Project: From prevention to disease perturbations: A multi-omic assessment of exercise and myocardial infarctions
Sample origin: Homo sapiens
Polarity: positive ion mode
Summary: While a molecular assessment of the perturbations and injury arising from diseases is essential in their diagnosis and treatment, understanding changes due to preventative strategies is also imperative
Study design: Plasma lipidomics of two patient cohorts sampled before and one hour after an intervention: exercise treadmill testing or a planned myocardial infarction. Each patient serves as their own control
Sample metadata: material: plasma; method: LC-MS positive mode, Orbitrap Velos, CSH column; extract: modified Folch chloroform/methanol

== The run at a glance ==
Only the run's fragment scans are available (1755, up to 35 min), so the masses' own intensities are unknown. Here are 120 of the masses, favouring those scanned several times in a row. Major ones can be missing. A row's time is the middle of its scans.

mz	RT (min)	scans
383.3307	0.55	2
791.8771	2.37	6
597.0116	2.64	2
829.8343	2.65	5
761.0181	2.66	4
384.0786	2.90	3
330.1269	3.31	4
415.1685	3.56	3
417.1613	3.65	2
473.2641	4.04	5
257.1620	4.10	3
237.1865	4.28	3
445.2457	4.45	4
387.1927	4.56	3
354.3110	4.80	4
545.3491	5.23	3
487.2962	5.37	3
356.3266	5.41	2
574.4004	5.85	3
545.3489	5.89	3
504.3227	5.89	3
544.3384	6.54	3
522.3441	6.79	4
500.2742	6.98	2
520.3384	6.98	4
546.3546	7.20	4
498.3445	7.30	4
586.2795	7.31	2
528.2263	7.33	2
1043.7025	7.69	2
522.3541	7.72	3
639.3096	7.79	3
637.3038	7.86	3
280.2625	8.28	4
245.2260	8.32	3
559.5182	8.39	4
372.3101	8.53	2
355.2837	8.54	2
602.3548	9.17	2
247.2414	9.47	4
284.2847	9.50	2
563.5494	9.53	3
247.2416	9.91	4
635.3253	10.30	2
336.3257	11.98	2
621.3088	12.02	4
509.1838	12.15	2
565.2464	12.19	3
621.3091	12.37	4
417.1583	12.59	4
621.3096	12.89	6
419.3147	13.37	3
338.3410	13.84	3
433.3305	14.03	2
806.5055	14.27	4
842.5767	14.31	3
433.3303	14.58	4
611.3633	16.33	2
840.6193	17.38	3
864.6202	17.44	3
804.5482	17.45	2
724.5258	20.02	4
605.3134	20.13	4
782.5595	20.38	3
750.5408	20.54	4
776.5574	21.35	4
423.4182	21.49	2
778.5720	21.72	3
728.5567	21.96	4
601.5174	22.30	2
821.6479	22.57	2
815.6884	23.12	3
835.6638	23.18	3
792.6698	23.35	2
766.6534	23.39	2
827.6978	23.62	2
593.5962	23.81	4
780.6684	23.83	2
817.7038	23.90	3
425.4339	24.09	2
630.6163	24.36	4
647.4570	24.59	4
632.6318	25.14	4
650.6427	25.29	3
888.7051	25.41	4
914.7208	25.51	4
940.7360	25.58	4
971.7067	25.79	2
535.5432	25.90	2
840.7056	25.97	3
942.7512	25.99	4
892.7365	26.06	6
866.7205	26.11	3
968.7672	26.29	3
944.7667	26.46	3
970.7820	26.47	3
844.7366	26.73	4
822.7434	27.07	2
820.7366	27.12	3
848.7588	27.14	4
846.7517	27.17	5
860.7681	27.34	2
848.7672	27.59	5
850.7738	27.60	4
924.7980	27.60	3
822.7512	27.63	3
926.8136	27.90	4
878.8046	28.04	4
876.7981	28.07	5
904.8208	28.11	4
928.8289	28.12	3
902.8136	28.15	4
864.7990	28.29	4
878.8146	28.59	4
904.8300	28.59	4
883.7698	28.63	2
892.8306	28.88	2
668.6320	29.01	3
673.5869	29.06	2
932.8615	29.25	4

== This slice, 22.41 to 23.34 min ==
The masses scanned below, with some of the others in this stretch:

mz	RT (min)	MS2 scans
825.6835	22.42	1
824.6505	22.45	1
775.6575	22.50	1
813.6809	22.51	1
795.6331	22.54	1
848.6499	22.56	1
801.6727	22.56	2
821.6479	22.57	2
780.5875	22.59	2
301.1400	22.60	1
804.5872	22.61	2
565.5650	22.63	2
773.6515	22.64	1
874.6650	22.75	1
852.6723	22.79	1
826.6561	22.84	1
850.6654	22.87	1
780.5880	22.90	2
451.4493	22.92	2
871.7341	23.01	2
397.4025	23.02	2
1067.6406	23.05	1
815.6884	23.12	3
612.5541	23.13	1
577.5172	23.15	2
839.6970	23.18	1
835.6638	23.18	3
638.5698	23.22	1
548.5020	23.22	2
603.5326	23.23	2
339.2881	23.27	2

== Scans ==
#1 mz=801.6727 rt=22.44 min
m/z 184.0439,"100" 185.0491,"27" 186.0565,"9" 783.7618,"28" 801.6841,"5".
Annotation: Probably SM 41:2;O2, C46H91N2O6P, as [M+H]+. What was isolated is the M+2 isotope of that ion. Estimated probability 0.73.

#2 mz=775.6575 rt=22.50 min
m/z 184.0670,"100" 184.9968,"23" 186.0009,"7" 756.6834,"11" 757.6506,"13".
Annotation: Tentative composition C44H90N2O6P+. What was isolated is the M+2 isotope of that ion.

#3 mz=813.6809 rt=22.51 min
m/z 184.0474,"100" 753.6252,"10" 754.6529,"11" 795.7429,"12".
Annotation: Tentative composition C47H94N2O6P+.

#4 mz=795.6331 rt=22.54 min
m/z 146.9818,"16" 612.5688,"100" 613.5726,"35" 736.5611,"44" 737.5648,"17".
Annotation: Losses from the precursor: C3H9N to 736.5611. Assigned ions: 736.5611 C41H80NNaO6P+, 146.9818 C2H5NaO4P+. Ion C44H89N2NaO6P+, likely [M+Na]+ of C44H89N2O6P; structure open. Estimated probability 0.78. Class: Sphingolipids.

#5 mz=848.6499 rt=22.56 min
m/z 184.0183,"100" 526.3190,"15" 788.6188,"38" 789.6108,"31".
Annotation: Tentative composition C50H91NO7P+. A better scan would help confirm this. Much of the strong signal is not assigned to this ion.

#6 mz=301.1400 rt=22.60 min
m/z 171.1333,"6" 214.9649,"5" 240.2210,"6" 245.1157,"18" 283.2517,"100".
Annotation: Ion C16H22NaO4+, likely [M+Na]+ of C16H22O4; structure open.

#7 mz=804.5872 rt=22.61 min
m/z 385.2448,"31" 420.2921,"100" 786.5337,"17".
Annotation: Ion formula C47H83NO7P+; adduct and structure open. A better scan would help confirm this.

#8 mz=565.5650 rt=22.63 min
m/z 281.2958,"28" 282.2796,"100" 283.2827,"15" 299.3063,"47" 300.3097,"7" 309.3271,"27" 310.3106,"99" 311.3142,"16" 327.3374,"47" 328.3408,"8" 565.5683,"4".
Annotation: [M+H]+ of C36H72N2O2; probably N-[2-(hexadecanoylamino)ethyl]octadecanamide, CCCCCCCCCCCCCCCCCC(=O)NCCNC(=O)CCCCCCCCCCCCCCC or a near isomer. Estimated probability 0.73. Class: Fatty Acyls.

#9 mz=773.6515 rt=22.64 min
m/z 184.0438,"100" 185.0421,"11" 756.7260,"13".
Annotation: A weak lead: SM 39:1;O2, C44H89N2O6P, [M+H]+. Estimated probability 0.64.

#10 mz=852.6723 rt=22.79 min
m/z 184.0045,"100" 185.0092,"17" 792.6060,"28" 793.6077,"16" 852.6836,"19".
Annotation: Tentative composition C50H93NO7P+. What was isolated is the M+2 isotope of that ion.

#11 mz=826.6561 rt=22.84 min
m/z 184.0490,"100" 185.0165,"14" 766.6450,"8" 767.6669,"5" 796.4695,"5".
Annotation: Tentative composition C48H91NO7P+. What was isolated is the M+2 isotope of that ion. Estimated probability 0.57.

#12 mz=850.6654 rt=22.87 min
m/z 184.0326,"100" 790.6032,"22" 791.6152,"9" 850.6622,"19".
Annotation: Tentative composition C50H93NO7P+. A better scan would help confirm this.

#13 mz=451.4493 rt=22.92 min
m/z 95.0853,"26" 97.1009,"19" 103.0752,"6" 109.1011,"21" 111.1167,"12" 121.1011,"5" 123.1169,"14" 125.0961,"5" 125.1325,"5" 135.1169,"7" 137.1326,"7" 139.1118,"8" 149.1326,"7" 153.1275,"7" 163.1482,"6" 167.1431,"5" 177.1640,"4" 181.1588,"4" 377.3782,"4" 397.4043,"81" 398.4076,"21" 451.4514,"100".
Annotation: Tentative composition C30H59O2+. This ion alone may not settle the call. Estimated probability 0.51.

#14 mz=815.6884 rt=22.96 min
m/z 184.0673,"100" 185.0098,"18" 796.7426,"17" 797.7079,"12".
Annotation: Tentative composition C47H94N2O6P+. What was isolated is the M+2 isotope of that ion.

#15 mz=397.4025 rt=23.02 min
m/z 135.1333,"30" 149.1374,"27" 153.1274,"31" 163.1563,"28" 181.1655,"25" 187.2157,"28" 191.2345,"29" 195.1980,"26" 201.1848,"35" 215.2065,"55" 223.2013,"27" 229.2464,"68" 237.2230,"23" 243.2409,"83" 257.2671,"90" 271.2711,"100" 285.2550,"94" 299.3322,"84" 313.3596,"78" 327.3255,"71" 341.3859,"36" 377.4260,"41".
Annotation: Tentative composition C26H53O2+. A better scan would help confirm this. Much of the strong signal is not assigned to this ion.

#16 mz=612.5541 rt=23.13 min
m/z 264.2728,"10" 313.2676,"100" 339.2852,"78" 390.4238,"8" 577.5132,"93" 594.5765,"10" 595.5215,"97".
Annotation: Tentative composition C37H74NO5+. A better scan would help confirm this.

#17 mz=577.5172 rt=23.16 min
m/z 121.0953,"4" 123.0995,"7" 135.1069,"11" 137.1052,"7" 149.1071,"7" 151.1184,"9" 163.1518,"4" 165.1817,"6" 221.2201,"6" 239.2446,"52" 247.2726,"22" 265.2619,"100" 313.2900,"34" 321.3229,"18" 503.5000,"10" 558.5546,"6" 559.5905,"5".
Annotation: Ion formula C37H69O4+; adduct and structure open. A better scan would help confirm this.

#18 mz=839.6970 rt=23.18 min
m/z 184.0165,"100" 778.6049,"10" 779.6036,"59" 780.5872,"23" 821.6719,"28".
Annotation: Tentative composition C49H96N2O6P+. A better scan would help confirm this.

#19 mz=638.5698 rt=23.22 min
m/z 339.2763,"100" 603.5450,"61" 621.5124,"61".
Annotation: Ion formula C39H76NO5+; adduct and structure open. A better scan would help confirm this. Much of the strong signal is not assigned to this ion.

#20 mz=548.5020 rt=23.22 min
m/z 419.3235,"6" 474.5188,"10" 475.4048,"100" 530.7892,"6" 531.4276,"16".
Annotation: Ion formula C35H66NO3+; adduct and structure open. A better scan would help confirm this.

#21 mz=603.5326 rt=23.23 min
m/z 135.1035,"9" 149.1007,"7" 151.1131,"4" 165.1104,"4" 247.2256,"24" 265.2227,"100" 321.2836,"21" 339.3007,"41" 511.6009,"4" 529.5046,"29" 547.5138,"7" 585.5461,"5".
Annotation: Ion formula C39H71O4+; adduct and structure open. A better scan would help confirm this.

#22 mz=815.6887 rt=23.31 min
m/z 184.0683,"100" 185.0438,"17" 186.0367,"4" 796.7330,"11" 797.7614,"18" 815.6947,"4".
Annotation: Tentative composition C47H94N2O6P+. What was isolated is the M+2 isotope of that ion.

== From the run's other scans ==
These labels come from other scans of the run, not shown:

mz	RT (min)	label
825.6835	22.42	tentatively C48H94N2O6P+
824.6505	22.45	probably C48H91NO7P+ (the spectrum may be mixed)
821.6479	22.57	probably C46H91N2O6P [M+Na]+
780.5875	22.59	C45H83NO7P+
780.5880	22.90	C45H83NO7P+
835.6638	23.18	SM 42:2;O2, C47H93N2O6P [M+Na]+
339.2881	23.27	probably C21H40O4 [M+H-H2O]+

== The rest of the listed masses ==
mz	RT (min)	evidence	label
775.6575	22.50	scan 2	perhaps an isotope peak of C44H90N2O6P+
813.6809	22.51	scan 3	tentatively C47H94N2O6P+
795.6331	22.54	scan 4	probably C44H89N2O6P [M+Na]+
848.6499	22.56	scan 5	tentatively C50H91NO7P+ (the spectrum may be mixed)
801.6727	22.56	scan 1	perhaps an isotope peak of C46H92N2O6P+
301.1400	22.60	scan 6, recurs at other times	probably C16H22O4 [M+Na]+ (perhaps background, or a peak's tail)
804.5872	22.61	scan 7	probably C47H83NO7P+
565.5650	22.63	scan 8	likely N-[2-(hexadecanoylamino)ethyl]octadecanamide or an isomer, C36H72N2O2 [M+H]+, usually a lab contaminant
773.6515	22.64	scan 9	tentatively SM 39:1;O2, C44H89N2O6P [M+H]+
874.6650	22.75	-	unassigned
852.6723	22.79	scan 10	perhaps an isotope peak of C50H93NO7P+
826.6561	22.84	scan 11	perhaps an isotope peak of C48H91NO7P+
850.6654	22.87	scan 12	tentatively C50H93NO7P+
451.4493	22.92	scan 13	tentatively C30H59O2+
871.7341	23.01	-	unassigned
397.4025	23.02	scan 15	tentatively C26H53O2+ (the spectrum may be mixed)
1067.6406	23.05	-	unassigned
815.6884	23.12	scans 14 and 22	perhaps an isotope peak of C47H94N2O6P+
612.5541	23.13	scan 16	tentatively C37H74NO5+
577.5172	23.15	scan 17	probably C37H69O4+
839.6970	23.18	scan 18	tentatively C49H96N2O6P+
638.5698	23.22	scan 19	probably C39H76NO5+ (the spectrum may be mixed)
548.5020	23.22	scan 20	probably C35H66NO3+
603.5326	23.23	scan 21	probably C39H71O4+